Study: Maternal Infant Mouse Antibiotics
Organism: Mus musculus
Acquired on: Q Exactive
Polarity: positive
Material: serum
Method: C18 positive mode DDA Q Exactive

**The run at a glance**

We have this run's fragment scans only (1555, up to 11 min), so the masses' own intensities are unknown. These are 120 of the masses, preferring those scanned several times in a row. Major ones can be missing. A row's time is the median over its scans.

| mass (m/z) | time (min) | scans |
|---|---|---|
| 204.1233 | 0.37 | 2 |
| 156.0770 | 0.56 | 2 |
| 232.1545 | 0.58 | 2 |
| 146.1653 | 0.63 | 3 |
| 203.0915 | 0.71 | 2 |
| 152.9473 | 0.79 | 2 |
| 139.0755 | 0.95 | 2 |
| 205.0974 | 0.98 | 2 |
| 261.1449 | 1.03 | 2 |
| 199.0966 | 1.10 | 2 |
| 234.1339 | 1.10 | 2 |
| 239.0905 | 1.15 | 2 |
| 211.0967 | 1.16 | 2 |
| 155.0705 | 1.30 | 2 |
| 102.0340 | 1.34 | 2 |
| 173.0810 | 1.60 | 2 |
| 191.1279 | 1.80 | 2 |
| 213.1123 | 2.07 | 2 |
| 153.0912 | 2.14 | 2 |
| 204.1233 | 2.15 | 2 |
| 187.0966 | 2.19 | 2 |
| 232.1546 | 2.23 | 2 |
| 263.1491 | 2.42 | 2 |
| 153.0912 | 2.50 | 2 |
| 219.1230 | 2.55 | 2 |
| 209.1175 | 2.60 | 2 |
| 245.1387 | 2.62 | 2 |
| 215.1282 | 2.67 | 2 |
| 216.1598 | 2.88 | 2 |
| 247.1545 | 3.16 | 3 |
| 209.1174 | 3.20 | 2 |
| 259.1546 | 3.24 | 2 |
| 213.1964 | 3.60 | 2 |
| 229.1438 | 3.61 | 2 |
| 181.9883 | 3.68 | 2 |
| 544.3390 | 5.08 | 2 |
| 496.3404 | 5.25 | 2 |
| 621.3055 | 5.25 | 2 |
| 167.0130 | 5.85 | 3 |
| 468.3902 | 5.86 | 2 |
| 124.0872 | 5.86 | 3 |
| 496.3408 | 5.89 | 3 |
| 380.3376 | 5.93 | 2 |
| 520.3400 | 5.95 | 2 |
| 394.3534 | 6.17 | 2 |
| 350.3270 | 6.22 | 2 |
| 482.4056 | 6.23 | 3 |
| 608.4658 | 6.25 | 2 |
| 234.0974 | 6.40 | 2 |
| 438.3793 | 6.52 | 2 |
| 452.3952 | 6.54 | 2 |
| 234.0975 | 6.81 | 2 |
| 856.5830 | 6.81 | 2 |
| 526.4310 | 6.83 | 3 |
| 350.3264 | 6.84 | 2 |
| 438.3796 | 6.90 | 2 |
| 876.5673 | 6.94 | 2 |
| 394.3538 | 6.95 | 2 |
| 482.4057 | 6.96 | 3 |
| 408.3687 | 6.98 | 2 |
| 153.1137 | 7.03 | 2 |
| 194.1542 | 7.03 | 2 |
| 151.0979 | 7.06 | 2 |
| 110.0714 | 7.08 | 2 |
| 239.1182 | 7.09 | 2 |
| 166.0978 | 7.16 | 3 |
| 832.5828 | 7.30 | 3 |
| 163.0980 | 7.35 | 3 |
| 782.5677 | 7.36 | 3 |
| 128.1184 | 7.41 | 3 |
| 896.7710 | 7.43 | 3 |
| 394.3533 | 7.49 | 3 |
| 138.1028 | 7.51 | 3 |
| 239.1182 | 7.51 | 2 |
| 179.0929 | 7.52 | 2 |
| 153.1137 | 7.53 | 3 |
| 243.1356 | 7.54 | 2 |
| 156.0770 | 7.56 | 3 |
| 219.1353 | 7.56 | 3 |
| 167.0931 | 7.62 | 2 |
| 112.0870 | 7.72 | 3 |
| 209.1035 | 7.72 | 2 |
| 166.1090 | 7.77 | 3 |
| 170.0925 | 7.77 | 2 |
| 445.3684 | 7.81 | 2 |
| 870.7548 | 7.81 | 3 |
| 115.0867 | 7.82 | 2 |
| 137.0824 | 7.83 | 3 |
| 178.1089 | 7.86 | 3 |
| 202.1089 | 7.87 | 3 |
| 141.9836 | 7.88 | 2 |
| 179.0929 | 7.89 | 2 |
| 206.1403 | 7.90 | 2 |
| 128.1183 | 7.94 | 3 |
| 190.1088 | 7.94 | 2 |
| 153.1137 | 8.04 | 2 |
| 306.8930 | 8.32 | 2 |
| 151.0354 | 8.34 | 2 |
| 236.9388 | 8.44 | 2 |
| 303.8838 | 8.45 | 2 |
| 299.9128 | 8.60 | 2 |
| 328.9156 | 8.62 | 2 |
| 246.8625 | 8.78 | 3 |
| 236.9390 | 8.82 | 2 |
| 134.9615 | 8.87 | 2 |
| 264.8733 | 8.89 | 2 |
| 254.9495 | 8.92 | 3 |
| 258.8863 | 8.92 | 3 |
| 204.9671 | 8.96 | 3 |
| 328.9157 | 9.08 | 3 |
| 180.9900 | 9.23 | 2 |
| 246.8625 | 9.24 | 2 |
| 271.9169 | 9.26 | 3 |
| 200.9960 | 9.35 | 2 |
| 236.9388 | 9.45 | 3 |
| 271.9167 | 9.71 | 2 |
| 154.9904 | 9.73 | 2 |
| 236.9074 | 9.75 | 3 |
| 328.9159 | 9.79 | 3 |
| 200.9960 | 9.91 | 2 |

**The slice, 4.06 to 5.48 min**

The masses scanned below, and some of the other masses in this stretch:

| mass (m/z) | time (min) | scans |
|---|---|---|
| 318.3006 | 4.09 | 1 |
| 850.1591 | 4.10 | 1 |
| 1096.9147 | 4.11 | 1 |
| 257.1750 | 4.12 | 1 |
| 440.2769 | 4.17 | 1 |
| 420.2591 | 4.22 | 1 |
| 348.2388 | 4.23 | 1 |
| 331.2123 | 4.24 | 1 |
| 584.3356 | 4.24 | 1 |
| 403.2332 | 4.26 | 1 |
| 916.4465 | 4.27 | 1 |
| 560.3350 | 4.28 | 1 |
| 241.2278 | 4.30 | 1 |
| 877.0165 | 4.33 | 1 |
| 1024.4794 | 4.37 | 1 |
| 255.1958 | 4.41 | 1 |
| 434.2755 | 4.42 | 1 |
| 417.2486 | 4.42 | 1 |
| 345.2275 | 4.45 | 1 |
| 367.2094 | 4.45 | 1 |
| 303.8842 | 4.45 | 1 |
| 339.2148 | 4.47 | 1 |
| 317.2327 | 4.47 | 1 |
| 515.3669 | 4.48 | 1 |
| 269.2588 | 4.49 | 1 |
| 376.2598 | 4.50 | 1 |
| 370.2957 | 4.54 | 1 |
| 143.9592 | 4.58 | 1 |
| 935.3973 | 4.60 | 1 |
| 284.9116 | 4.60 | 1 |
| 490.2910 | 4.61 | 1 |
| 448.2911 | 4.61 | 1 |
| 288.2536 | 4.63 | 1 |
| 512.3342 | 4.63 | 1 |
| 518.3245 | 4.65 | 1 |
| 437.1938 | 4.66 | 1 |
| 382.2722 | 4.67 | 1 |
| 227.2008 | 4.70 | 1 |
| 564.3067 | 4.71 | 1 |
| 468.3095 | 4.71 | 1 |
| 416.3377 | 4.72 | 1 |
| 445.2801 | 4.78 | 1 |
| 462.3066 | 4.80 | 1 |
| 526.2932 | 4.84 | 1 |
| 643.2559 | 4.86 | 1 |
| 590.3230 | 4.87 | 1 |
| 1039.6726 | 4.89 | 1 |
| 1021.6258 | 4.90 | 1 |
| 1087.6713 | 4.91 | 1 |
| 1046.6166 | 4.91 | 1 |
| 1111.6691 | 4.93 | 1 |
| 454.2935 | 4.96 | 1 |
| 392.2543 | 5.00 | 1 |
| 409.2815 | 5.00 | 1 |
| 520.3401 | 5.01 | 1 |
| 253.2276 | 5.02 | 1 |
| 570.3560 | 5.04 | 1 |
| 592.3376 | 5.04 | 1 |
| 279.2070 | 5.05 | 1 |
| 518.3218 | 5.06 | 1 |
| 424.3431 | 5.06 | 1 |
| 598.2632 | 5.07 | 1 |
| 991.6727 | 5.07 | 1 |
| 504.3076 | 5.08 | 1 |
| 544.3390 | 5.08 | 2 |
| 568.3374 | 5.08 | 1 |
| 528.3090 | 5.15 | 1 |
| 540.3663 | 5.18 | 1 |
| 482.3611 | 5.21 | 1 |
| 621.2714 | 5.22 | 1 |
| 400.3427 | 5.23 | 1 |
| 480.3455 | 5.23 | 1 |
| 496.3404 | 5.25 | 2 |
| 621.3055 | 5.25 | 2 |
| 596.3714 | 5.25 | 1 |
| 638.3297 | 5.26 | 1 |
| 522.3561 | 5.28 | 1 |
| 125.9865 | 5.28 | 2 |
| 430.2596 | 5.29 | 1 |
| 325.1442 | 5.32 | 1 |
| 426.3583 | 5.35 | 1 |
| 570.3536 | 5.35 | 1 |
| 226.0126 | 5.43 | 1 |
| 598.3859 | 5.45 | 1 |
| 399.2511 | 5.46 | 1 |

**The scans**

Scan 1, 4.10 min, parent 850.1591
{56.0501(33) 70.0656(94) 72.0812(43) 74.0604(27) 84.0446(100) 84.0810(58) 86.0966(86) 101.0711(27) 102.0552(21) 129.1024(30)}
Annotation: By mass alone: 129.1024 C6H13N2O+, 102.0552 C4H8NO2+, 101.0711 C4H9N2O+, 86.0966 C5H12N+, 84.0810 C5H10N+, 84.0446 C4H6NO+, 74.0604 C3H8NO+, 72.0812 C4H10N+, 70.0656 C4H8N+. Often a marker: 86.0966 (leucine or isoleucine immonium), 84.0810 (lysine or pipecolate immonium), 84.0446 (glutamate or glutamine fragment); isomers are possible. No confident formula. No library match.

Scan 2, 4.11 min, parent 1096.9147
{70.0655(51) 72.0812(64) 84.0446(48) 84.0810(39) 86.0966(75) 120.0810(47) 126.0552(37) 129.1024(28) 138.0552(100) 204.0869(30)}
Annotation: By mass alone: 138.0552 C7H8NO2+, 129.1024 C6H13N2O+, 126.0552 C6H8NO2+, 120.0810 C8H10N+, 86.0966 C5H12N+, 84.0810 C5H10N+, 84.0446 C4H6NO+, 72.0812 C4H10N+, 70.0655 C4H8N+. Often a marker: 120.0810 (phenylalanine immonium), 86.0966 (leucine or isoleucine immonium), 84.0810 (lysine or pipecolate immonium); isomers are possible. No confident formula. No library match.

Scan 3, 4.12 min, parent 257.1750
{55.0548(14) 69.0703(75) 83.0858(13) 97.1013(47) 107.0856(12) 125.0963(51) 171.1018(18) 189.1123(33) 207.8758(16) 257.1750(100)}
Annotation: C14H25O4+; most likely C14H24O4 as [M+H]+. No structure assigned.
Structure candidates for C14H24O4 [M+H]+, most likely first:
- 30% 1,7-dioxacyclohexadecane-8,16-dione, O=C1CCCCCCCC(=O)OCCCCCO1
- 24% 3,3-dimethyl-1,5-dioxacyclotetradecane-6,14-dione, CC1(C)COC(=O)CCCCCCCC(=O)OC1
- 46% something else
Annotated peaks:
- m/z 257.1750 C14H25O4+ (precursor)
- m/z 189.1123 C9H17O4+ (loss of C5H8)
- m/z 171.1018 C9H15O3+ (loss of C5H10O)
- m/z 125.0963 C8H13O+
- m/z 107.0856 C8H11+
- m/z 97.1013 C7H13+
- m/z 83.0858 C6H11+
- m/z 69.0703 C5H9+
- m/z 55.0548 C4H7+

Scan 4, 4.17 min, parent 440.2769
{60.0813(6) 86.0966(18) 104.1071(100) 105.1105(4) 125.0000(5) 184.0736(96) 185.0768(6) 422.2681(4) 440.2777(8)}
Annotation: Level 3: LPC 12:0 | C20H42NO7P | [M+H]+.
Annotated peaks:
- m/z 440.2777 C20H43NO7P+ (precursor)
- m/z 422.2681 C20H41NO6P+ (loss of H2O)
- m/z 184.0736 C5H15NO4P+
- m/z 125.0000 C2H6O4P+
- m/z 104.1071 C5H14NO+
- m/z 86.0966 C5H12N+
- m/z 60.0813 C3H10N+

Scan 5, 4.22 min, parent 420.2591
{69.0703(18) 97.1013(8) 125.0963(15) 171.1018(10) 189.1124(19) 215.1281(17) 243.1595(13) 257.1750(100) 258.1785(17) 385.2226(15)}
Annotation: C20H38NO8+; most likely C20H34O8 as [M+NH4]+. No structure assigned.
Structure candidates for C20H34O8 [M+NH4]+, most likely first:
- 21% CC(C)(COC(=O)CCCCCCCC(=O)O)COC(=O)CCCCC(=O)O (in silico)
- 79% something else
Annotated peaks:
- m/z 385.2226 C20H33O7+ (loss of H2O + NH3)
- m/z 257.1750 C14H25O4+
- m/z 243.1595 C13H23O4+
- m/z 215.1281 C11H19O4+
- m/z 189.1124 C9H17O4+
- m/z 171.1018 C9H15O3+
- m/z 125.0963 C8H13O+
- m/z 97.1013 C7H13+
- m/z 69.0703 C5H9+

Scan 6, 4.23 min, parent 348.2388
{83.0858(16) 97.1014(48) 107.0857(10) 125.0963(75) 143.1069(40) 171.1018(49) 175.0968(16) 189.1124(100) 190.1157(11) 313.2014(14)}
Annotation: C17H34NO6+; most likely C17H30O6 as [M+NH4]+. No structure assigned. Likely class: Fatty Acyls.
Annotated peaks:
- m/z 313.2014 C17H29O5+ (loss of H2O + NH3)
- m/z 189.1124 C9H17O4+
- m/z 175.0968 C8H15O4+
- m/z 171.1018 C9H15O3+
- m/z 143.1069 C8H15O2+
- m/z 125.0963 C8H13O+
- m/z 107.0857 C8H11+
- m/z 97.1014 C7H13+
- m/z 83.0858 C6H11+

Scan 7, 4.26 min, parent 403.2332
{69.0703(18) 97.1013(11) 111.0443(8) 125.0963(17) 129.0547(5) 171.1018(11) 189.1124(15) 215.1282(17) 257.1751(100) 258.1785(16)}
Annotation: Elutes with scan 5, and the two masses fit one molecule, C20H34O8, as [M+NH4]+ there and [M+H]+ here. So this ion is probably C20H35O8+.
Structure candidates for C20H34O8 [M+H]+, most likely first:
- 18% CC(C)(COC(=O)CCCCCCCC(=O)O)COC(=O)CCCCC(=O)O (in silico)
- 82% something else
Annotated peaks:
- m/z 257.1751 C14H25O4+
- m/z 215.1282 C11H19O4+
- m/z 189.1124 C9H17O4+
- m/z 171.1018 C9H15O3+
- m/z 129.0547 C6H9O3+
- m/z 125.0963 C8H13O+
- m/z 111.0443 C6H7O2+
- m/z 97.1013 C7H13+
- m/z 69.0703 C5H9+

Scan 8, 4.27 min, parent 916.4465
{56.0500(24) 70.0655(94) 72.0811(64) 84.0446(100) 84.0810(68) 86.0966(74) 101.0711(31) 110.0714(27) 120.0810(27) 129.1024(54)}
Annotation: By mass alone: 129.1024 C6H13N2O+, 120.0810 C8H10N+, 110.0714 C5H8N3+, 101.0711 C4H9N2O+, 86.0966 C5H12N+, 84.0810 C5H10N+, 84.0446 C4H6NO+, 72.0811 C4H10N+, 70.0655 C4H8N+, 56.0500 C3H6N+. Often a marker: 120.0810 (phenylalanine immonium), 110.0714 (histidine immonium), 86.0966 (leucine or isoleucine immonium); isomers are possible. No confident formula. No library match.

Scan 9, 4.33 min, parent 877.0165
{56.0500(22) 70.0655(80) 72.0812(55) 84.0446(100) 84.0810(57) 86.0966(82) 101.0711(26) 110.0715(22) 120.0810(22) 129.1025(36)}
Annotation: By mass alone: 129.1025 C6H13N2O+, 120.0810 C8H10N+, 110.0715 C5H8N3+, 101.0711 C4H9N2O+, 86.0966 C5H12N+, 84.0810 C5H10N+, 84.0446 C4H6NO+, 72.0812 C4H10N+, 70.0655 C4H8N+, 56.0500 C3H6N+. Often a marker: 120.0810 (phenylalanine immonium), 110.0715 (histidine immonium), 86.0966 (leucine or isoleucine immonium); isomers are possible. No confident formula. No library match.

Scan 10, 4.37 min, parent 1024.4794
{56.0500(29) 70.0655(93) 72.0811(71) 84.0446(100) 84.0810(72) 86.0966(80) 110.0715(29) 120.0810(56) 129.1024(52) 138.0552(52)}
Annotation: By mass alone: 138.0552 C7H8NO2+, 129.1024 C6H13N2O+, 120.0810 C8H10N+, 110.0715 C5H8N3+, 86.0966 C5H12N+, 84.0810 C5H10N+, 84.0446 C4H6NO+, 72.0811 C4H10N+, 70.0655 C4H8N+, 56.0500 C3H6N+. Often a marker: 120.0810 (phenylalanine immonium), 110.0715 (histidine immonium), 86.0966 (leucine or isoleucine immonium); isomers are possible. No confident formula. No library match.

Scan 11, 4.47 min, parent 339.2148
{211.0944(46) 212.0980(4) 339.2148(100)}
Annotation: C17H32NaO5+; most likely C17H32O5 as [M+Na]+. No structure assigned. This ion alone may not settle the call.
Annotated peaks:
- m/z 339.2148 C17H32NaO5+ (precursor)
- m/z 211.0944 C9H16NaO4+

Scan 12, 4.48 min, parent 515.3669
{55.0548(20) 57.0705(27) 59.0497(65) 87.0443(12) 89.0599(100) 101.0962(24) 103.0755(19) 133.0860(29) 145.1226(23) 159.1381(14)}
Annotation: By mass alone: 159.1381 C9H19O2+, 145.1226 C8H17O2+, 133.0860 C6H13O3+, 103.0755 C5H11O2+, 101.0962 C6H13O+, 89.0599 C4H9O2+, 87.0443 C4H7O2+. Often a marker: 133.0860 (polyethylene glycol unit), 89.0599 (polyethylene glycol unit); isomers are possible. No confident formula. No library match.

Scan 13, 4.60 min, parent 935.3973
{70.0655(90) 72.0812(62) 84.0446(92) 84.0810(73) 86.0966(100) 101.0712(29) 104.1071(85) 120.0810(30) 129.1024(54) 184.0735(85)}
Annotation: By mass alone: 129.1024 C6H13N2O+, 120.0810 C8H10N+, 104.1071 C5H14NO+, 101.0712 C4H9N2O+, 86.0966 C5H12N+, 84.0810 C5H10N+, 84.0446 C4H6NO+, 72.0812 C4H10N+, 70.0655 C4H8N+. Often a marker: 120.0810 (phenylalanine immonium), 104.1071 (choline), 84.0810 (lysine or pipecolate immonium); isomers are possible. No confident formula. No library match.

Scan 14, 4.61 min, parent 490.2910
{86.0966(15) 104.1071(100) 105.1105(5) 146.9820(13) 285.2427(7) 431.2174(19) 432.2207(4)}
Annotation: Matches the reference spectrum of LPC 14:0: C22H46NO7P, ion [M+Na]+.
Annotated peaks:
- m/z 431.2174 C19H37NaO7P+ (loss of C3H9N)
- m/z 285.2427 C17H33O3+
- m/z 146.9820 C2H5NaO4P+
- m/z 104.1071 C5H14NO+
- m/z 86.0966 C5H12N+

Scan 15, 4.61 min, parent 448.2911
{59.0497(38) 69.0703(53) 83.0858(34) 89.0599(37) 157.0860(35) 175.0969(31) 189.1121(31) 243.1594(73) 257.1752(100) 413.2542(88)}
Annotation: C22H42NO8+; most likely C22H38O8 as [M+NH4]+. No structure assigned.
Annotated peaks:
- m/z 413.2542 C22H37O7+ (loss of H2O + NH3)
- m/z 257.1752 C14H25O4+
- m/z 243.1594 C13H23O4+
- m/z 189.1121 C9H17O4+
- m/z 175.0969 C8H15O4+
- m/z 157.0860 C8H13O3+
- m/z 89.0599 C4H9O2+
- m/z 83.0858 C6H11+
- m/z 69.0703 C5H9+
- m/z 59.0497 C3H7O+

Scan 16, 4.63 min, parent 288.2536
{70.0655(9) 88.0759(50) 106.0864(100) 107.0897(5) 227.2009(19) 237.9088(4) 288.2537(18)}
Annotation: Neutral formula C16H33NO3 ([M+H]+); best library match Lauryl diethanolamide, SMILES C(O)CN(CCO)C(=O)CCCCCCCCCCC. Chain isomers are possible.
Annotated peaks:
- m/z 288.2537 C16H34NO3+ (precursor)
- m/z 227.2009 C14H27O2+ (loss of C2H7NO)
- m/z 106.0864 C4H12NO2+
- m/z 88.0759 C4H10NO+
- m/z 70.0655 C4H8N+

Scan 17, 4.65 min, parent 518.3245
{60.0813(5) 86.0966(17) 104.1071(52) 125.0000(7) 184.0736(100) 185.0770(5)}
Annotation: lysophosphatidylcholine; LPC 18:3; C26H48NO7P; [M+H]+. Double-bond position and branching are not determined.
Annotated peaks:
- m/z 184.0736 C5H15NO4P+
- m/z 125.0000 C2H6O4P+
- m/z 104.1071 C5H14NO+
- m/z 86.0966 C5H12N+
- m/z 60.0813 C3H10N+

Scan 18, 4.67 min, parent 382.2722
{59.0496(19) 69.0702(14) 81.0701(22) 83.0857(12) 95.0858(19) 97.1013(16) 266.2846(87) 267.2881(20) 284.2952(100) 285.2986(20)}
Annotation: Lipid SPBP 18:0;O2 (C18H40NO5P, [M+H]+); chains and positions are not fixed.
Annotated peaks:
- m/z 284.2952 C18H38NO+ (loss of H3PO4)
- m/z 97.1013 C7H13+
- m/z 95.0858 C7H11+
- m/z 83.0857 C6H11+
- m/z 81.0701 C6H9+
- m/z 69.0702 C5H9+
- m/z 59.0496 C3H7O+

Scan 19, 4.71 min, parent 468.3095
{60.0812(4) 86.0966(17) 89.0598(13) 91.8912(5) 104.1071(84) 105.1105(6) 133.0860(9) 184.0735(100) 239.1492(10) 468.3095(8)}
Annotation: Lipid: LPC 14:0 (C22H46NO7P, [M+H]+).
Annotated peaks:
- m/z 468.3095 C22H47NO7P+ (precursor)
- m/z 184.0735 C5H15NO4P+
- m/z 133.0860 C6H13O3+
- m/z 104.1071 C5H14NO+
- m/z 89.0598 C4H9O2+
- m/z 86.0966 C5H12N+
- m/z 60.0812 C3H10N+

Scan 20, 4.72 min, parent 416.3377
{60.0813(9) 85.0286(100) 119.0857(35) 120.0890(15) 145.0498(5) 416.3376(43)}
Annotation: acylcarnitine; CAR 16:0;O; C23H45NO5; [M+H]+.
Annotated peaks:
- m/z 416.3376 C23H46NO5+ (precursor)
- m/z 145.0498 C6H9O4+
- m/z 119.0857 C9H11+
- m/z 85.0286 C4H5O2+
- m/z 60.0813 C3H10N+

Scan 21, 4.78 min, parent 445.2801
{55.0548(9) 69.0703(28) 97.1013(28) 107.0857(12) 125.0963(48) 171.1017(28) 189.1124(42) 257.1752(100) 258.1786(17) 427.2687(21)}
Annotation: C23H41O8+; most likely C23H40O8 as [M+H]+. No structure assigned.
Structure candidates for C23H40O8 [M+H]+, most likely first:
- 14% CC(C)(COC(=O)CCCCCCCC(=O)O)COC(=O)CCCCCCCC(=O)O (in silico)
- 86% something else
Annotated peaks:
- m/z 427.2687 C23H39O7+ (loss of H2O)
- m/z 257.1752 C14H25O4+
- m/z 189.1124 C9H17O4+
- m/z 171.1017 C9H15O3+
- m/z 125.0963 C8H13O+
- m/z 107.0857 C8H11+
- m/z 97.1013 C7H13+
- m/z 69.0703 C5H9+
- m/z 55.0548 C4H7+

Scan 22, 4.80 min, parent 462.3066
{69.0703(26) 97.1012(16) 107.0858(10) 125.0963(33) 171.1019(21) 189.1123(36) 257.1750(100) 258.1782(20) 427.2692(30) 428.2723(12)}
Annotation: Elutes with scan 21, and together they fit one molecule, C23H40O8, as [M+H]+ there and [M+NH4]+ here. So this ion is probably C23H44NO8+.
Structure candidates for C23H40O8 [M+NH4]+, most likely first:
- 15% CC(C)(COC(=O)CCCCCCCC(=O)O)COC(=O)CCCCCCCC(=O)O (in silico)
- 85% something else
Annotated peaks:
- m/z 427.2692 C23H39O7+ (loss of H2O + NH3)
- m/z 257.1750 C14H25O4+
- m/z 189.1123 C9H17O4+
- m/z 171.1019 C9H15O3+
- m/z 125.0963 C8H13O+
- m/z 107.0858 C8H11+
- m/z 97.1012 C7H13+
- m/z 69.0703 C5H9+

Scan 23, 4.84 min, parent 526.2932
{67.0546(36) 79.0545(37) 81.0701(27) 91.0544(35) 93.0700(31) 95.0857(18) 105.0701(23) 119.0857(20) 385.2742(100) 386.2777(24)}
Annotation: Level 3: LPE 22:6 | C27H44NO7P | [M+H]+. The chain is known only by its carbons and double bonds.
Annotated peaks:
- m/z 385.2742 C25H37O3+
- m/z 119.0857 C9H11+
- m/z 105.0701 C8H9+
- m/z 95.0857 C7H11+
- m/z 93.0700 C7H9+
- m/z 91.0544 C7H7+
- m/z 81.0701 C6H9+
- m/z 79.0545 C6H7+
- m/z 67.0546 C5H7+

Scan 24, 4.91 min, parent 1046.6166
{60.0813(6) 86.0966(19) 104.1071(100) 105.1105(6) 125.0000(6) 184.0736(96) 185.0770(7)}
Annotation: By mass alone: 104.1071 C5H14NO+, 86.0966 C5H12N+, 60.0813 C3H10N+. Often a marker: 104.1071 (choline); isomers are possible. No confident formula. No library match.

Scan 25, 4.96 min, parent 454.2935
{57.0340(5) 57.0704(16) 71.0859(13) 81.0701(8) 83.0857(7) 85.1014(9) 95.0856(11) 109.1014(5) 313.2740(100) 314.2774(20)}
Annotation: Fragments are those of a lysophosphatidylethanolamine. Mass fits LPE 16:0, C21H44NO7P, as [M+H]+. Branching and the place of the chain on the backbone are not determined.
Annotated peaks:
- m/z 313.2740 C19H37O3+
- m/z 109.1014 C8H13+
- m/z 95.0856 C7H11+
- m/z 85.1014 C6H13+
- m/z 83.0857 C6H11+
- m/z 81.0701 C6H9+
- m/z 71.0859 C5H11+
- m/z 57.0704 C4H9+
- m/z 57.0340 C3H5O+

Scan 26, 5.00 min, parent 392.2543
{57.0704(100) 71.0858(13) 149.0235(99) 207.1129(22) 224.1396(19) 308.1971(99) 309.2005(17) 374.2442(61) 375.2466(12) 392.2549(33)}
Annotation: Ion formula probably C21H34N3O4+.
Annotated peaks:
- m/z 392.2549 C21H34N3O4+ (precursor)
- m/z 374.2442 C21H32N3O3+ (loss of H2O)
- m/z 308.1971 C16H26N3O3+ (loss of C5H8O)
- m/z 224.1396 C11H18N3O2+
- m/z 207.1129 C11H15N2O2+
- m/z 149.0235 C8H5O3+
- m/z 71.0858 C5H11+
- m/z 57.0704 C4H9+

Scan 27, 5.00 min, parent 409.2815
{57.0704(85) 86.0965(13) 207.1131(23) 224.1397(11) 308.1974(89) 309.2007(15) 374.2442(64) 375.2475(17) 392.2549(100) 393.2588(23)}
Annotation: Ion formula probably C21H37N4O4+.
Annotated peaks:
- m/z 392.2549 C21H34N3O4+ (loss of NH3)
- m/z 374.2442 C21H32N3O3+ (loss of H2O + NH3)
- m/z 308.1974 C16H26N3O3+
- m/z 224.1397 C11H18N3O2+
- m/z 207.1131 C11H15N2O2+
- m/z 86.0965 C5H12N+
- m/z 57.0704 C4H9+

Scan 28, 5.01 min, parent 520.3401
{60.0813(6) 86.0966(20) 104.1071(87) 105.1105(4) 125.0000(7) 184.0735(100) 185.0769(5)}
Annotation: Lipid: LPC 18:2 (C26H50NO7P, [M+H]+).
Annotated peaks:
- m/z 184.0735 C5H15NO4P+
- m/z 125.0000 C2H6O4P+
- m/z 104.1071 C5H14NO+
- m/z 86.0966 C5H12N+
- m/z 60.0813 C3H10N+

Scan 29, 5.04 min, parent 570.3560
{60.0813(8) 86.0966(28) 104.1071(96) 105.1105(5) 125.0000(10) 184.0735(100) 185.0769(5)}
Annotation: LPC 22:5, C30H52NO7P, [M+H]+; lysophosphatidylcholine by its class-specific fragments. Double-bond position and branching are not determined.
Annotated peaks:
- m/z 184.0735 C5H15NO4P+
- m/z 125.0000 C2H6O4P+
- m/z 104.1071 C5H14NO+
- m/z 86.0966 C5H12N+
- m/z 60.0813 C3H10N+

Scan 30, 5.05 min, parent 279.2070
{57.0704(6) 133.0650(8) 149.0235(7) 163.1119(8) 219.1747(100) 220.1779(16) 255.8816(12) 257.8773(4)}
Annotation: C16H27N2O2+; most likely C16H26N2O2 as [M+H]+. No structure assigned.
Structure candidates for C16H26N2O2 [M+H]+, most likely first:
- 33% (3,5-ditert-butyl-4-hydroxyphenyl)methylurea, CC(C)(C)c1cc(CNC(N)=O)cc(C(C)(C)C)c1O
- 5% CN(Cc1cc(C(C)(C)C)c(O)c(C(C)(C)C)c1)N=O (in silico)
- 62% something else
Annotated peaks:
- m/z 219.1747 C15H23O+ (loss of CH4N2O)
- m/z 163.1119 C11H15O+
- m/z 133.0650 C9H9O+
- m/z 57.0704 C4H9+

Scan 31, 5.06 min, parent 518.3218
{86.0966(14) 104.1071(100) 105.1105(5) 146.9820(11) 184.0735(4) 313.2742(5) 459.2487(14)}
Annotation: Lipid LPC 16:0 (C24H50NO7P, [M+Na]+), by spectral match.
Annotated peaks:
- m/z 459.2487 C21H41NaO7P+ (loss of C3H9N)
- m/z 313.2742 C19H37O3+
- m/z 146.9820 C2H5NaO4P+
- m/z 104.1071 C5H14NO+
- m/z 86.0966 C5H12N+

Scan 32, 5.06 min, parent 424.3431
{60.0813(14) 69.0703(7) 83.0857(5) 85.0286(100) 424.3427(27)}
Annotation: Composition C25H46NO4+; not identified further.
Annotated peaks:
- m/z 424.3427 C25H46NO4+ (precursor)
- m/z 85.0286 C4H5O2+
- m/z 83.0857 C6H11+
- m/z 69.0703 C5H9+
- m/z 60.0813 C3H10N+

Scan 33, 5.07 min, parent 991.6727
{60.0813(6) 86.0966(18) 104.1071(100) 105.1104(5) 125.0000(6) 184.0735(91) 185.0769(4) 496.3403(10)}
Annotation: Comes out with scan 31, and the two masses fit one molecule, C24H50NO7P, as [M+Na]+ there and [2M+H]+ here. That would make the ion C48H101N2O14P2+.
Annotated peaks:
- m/z 496.3403 C24H51NO7P+
- m/z 184.0735 C5H15NO4P+
- m/z 125.0000 C2H6O4P+
- m/z 104.1071 C5H14NO+
- m/z 86.0966 C5H12N+
- m/z 60.0813 C3H10N+

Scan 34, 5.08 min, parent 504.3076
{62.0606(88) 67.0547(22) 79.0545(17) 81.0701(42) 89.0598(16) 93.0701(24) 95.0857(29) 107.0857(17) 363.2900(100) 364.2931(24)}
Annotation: Lipid: LPE 20:3 (C25H46NO7P, [M+H]+).
Annotated peaks:
- m/z 363.2900 C23H39O3+
- m/z 107.0857 C8H11+
- m/z 95.0857 C7H11+
- m/z 93.0701 C7H9+
- m/z 81.0701 C6H9+
- m/z 79.0545 C6H7+
- m/z 67.0547 C5H7+
- m/z 62.0606 C2H8NO+

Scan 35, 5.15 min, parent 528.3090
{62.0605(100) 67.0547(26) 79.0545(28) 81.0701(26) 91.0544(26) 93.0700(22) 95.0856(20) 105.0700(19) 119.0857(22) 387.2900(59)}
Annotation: Level 3: LPE 22:5 | C27H46NO7P | [M+H]+.
Annotated peaks:
- m/z 387.2900 C25H39O3+
- m/z 119.0857 C9H11+
- m/z 105.0700 C8H9+
- m/z 95.0856 C7H11+
- m/z 93.0700 C7H9+
- m/z 91.0544 C7H7+
- m/z 81.0701 C6H9+
- m/z 79.0545 C6H7+
- m/z 67.0547 C5H7+
- m/z 62.0605 C2H8NO+

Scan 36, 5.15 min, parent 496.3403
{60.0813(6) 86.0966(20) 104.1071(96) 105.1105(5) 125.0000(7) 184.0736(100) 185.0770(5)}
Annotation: [M+H]+ of LPC 16:0, C24H50NO7P (rule-based lipid annotation).
Annotated peaks:
- m/z 184.0736 C5H15NO4P+
- m/z 125.0000 C2H6O4P+
- m/z 104.1071 C5H14NO+
- m/z 86.0966 C5H12N+
- m/z 60.0813 C3H10N+

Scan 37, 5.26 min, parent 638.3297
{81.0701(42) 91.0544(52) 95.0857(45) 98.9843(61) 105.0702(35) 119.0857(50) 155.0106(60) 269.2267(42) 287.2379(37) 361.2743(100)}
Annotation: Tentatively the lipid LPI 20:4 (C29H49O12P, [M+NH4]+).
Annotated peaks:
- m/z 361.2743 C23H37O3+
- m/z 287.2379 C20H31O+
- m/z 269.2267 C20H29+
- m/z 155.0106 C3H8O5P+
- m/z 119.0857 C9H11+
- m/z 105.0702 C8H9+
- m/z 98.9843 H4O4P+
- m/z 95.0857 C7H11+
- m/z 91.0544 C7H7+
- m/z 81.0701 C6H9+

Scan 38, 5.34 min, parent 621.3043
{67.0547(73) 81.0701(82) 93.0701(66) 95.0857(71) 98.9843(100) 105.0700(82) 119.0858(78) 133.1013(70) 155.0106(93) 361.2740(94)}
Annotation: Comes out with scan 37, and the two masses fit one molecule, C29H49O12P, as [M+NH4]+ there and [M+H]+ here. Tentatively the lipid LPI 20:4 (C29H49O12P, [M+H]+).
Annotated peaks:
- m/z 361.2740 C23H37O3+
- m/z 155.0106 C3H8O5P+
- m/z 133.1013 C10H13+
- m/z 119.0858 C9H11+
- m/z 105.0700 C8H9+
- m/z 98.9843 H4O4P+
- m/z 95.0857 C7H11+
- m/z 93.0701 C7H9+
- m/z 81.0701 C6H9+
- m/z 67.0547 C5H7+

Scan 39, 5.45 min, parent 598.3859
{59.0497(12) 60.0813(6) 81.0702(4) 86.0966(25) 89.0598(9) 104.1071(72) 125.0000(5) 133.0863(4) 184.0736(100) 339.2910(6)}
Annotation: [M+H]+ of LPC 24:5, C32H56NO7P (rule-based lipid annotation).
Annotated peaks:
- m/z 184.0736 C5H15NO4P+
- m/z 125.0000 C2H6O4P+
- m/z 104.1071 C5H14NO+
- m/z 86.0966 C5H12N+
- m/z 81.0702 C6H9+
- m/z 60.0813 C3H10N+
- m/z 59.0497 C3H7O+

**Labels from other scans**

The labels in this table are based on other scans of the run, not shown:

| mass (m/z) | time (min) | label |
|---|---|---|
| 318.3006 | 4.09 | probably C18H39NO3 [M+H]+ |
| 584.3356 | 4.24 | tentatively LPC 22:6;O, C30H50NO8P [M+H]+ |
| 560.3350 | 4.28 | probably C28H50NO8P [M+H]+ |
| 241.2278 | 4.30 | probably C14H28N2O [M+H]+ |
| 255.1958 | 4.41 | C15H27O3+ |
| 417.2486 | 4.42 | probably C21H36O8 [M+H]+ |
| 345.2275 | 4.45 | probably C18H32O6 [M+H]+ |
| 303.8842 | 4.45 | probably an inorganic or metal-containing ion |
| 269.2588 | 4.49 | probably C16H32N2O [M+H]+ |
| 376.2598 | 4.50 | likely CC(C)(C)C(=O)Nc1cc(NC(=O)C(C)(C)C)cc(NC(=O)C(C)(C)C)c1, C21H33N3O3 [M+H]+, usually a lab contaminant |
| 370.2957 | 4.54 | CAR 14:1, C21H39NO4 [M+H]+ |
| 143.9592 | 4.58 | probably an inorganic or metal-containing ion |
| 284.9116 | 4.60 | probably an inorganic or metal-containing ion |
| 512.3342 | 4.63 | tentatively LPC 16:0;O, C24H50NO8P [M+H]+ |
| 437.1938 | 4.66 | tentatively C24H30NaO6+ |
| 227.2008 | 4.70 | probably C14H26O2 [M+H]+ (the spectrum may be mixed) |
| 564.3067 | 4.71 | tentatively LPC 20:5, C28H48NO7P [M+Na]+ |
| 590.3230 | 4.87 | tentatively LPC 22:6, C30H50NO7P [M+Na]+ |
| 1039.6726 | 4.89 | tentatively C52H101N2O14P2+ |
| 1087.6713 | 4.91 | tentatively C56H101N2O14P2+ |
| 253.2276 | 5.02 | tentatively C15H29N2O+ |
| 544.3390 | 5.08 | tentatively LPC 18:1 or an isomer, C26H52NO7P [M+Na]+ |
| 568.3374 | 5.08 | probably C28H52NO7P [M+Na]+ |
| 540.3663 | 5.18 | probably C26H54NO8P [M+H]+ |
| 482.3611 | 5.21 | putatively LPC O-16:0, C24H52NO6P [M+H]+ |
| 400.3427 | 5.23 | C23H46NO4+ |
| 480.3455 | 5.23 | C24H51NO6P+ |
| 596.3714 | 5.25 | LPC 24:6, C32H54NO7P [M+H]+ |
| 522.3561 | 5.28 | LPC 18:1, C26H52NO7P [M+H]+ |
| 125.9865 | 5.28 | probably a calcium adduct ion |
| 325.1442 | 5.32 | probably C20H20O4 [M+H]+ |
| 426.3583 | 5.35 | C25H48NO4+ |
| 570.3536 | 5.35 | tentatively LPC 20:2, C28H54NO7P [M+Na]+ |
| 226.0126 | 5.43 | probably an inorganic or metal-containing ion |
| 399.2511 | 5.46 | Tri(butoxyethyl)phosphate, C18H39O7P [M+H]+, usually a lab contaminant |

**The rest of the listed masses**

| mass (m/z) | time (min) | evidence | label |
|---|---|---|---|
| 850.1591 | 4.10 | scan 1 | not assigned |
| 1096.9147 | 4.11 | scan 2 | not assigned |
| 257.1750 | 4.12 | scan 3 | probably C14H24O4 [M+H]+ |
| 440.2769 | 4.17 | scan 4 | LPC 12:0, C20H42NO7P [M+H]+ |
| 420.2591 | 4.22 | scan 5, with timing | probably [M+NH4]+ of the molecule that gives 403.2332 (C20H34O8) |
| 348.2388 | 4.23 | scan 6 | probably C17H30O6 [M+NH4]+ |
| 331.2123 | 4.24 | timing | probably [M+H]+ of the molecule that gives 348.2388 (C17H30O6) |
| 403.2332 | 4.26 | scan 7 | probably C20H34O8 [M+H]+ |
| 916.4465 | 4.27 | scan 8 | not assigned |
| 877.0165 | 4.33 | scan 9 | not assigned |
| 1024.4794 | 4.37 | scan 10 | not assigned |
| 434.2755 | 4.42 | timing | probably [M+NH4]+ of the molecule that gives 417.2486 (C21H36O8) |
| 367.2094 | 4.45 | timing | probably [M+Na]+ of the molecule that gives 345.2275 (C18H32O6) |
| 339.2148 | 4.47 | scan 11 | probably C17H32O5 [M+Na]+ |
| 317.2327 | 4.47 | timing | probably [M+H]+ of the molecule that gives 339.2148 (C17H32O5) |
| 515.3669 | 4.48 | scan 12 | not assigned |
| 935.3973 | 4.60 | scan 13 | not assigned |
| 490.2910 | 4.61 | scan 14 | putatively LPC 14:0, C22H46NO7P [M+Na]+ |
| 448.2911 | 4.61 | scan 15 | probably C22H38O8 [M+NH4]+ |
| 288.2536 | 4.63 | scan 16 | putatively Lauryl diethanolamide or an isomer, C16H33NO3 [M+H]+, usually a lab contaminant |
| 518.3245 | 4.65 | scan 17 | LPC 18:3, C26H48NO7P [M+H]+ |
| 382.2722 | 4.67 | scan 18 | SPBP 18:0;O2, C18H40NO5P [M+H]+ |
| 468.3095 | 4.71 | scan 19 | LPC 14:0, C22H46NO7P [M+H]+ |
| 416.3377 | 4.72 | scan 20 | CAR 16:0;O, C23H45NO5 [M+H]+ |
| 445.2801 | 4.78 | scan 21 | probably C23H40O8 [M+H]+ |
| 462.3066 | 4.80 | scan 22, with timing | probably [M+NH4]+ of the molecule that gives 445.2801 (C23H40O8) |
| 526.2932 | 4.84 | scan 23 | LPE 22:6, C27H44NO7P [M+H]+ |
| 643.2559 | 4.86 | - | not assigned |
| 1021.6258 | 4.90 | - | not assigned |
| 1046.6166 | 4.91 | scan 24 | not assigned |
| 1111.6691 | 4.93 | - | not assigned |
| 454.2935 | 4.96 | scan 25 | LPE 16:0, C21H44NO7P [M+H]+ |
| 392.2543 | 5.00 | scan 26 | tentatively C21H34N3O4+ |
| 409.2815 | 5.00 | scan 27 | tentatively C21H37N4O4+ |
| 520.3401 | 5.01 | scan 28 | LPC 18:2, C26H50NO7P [M+H]+ |
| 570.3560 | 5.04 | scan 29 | LPC 22:5, C30H52NO7P [M+H]+ |
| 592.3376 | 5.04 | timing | probably [M+Na]+ of the molecule that gives 570.3560 (LPC 22:5) |
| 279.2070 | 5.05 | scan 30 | probably C16H26N2O2 [M+H]+ |
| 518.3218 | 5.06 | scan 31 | putatively LPC 16:0, C24H50NO7P [M+Na]+ |
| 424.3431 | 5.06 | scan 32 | C25H46NO4+ |
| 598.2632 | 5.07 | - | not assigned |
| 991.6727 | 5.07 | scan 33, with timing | probably [2M+H]+ of the molecule that gives 518.3218 (putatively LPC 16:0) |
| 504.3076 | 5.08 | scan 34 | LPE 20:3, C25H46NO7P [M+H]+ |
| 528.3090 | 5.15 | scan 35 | LPE 22:5, C27H46NO7P [M+H]+ |
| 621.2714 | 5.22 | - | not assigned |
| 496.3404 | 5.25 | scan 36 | LPC 16:0, C24H50NO7P [M+H]+ |
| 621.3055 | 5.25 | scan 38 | tentatively LPI 20:4, C29H49O12P [M+H]+ |
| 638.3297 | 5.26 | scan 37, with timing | probably [M+NH4]+ of the molecule that gives 621.3055 (tentatively LPI 20:4) |
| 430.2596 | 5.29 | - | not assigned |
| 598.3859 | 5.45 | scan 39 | LPC 24:5, C32H56NO7P [M+H]+ |

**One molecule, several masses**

- At 4.23 min, 2 masses probably come from one molecule, C17H30O6: 348.2388 [M+NH4]+ and 331.2123 [M+H]+.
- At 4.26 min, 2 masses probably come from one molecule, C20H34O8: 403.2332 [M+H]+ and 420.2591 [M+NH4]+.
- At 4.42 min, 2 masses probably come from one molecule, C21H36O8: 417.2486 [M+H]+ and 434.2755 [M+NH4]+.
- At 4.45 min, 2 masses probably come from one molecule, C18H32O6: 345.2275 [M+H]+ and 367.2094 [M+Na]+.
- At 4.47 min, 2 masses probably come from one molecule, C17H32O5: 339.2148 [M+Na]+ and 317.2327 [M+H]+.
- At 4.78 min, 2 masses probably come from one molecule, C23H40O8: 445.2801 [M+H]+ and 462.3066 [M+NH4]+.
- At 5.04 min, 2 masses probably come from one molecule, LPC 22:5 (C30H52NO7P): 570.3560 [M+H]+ and 592.3376 [M+Na]+.
- At 5.06 min, 2 masses probably come from one molecule, putatively LPC 16:0 (C24H50NO7P): 518.3218 [M+Na]+ and 991.6727 [2M+H]+.
- At 5.25 min, 2 masses probably come from one molecule, tentatively LPI 20:4 (C29H49O12P): 621.3055 [M+H]+ and 638.3297 [M+NH4]+.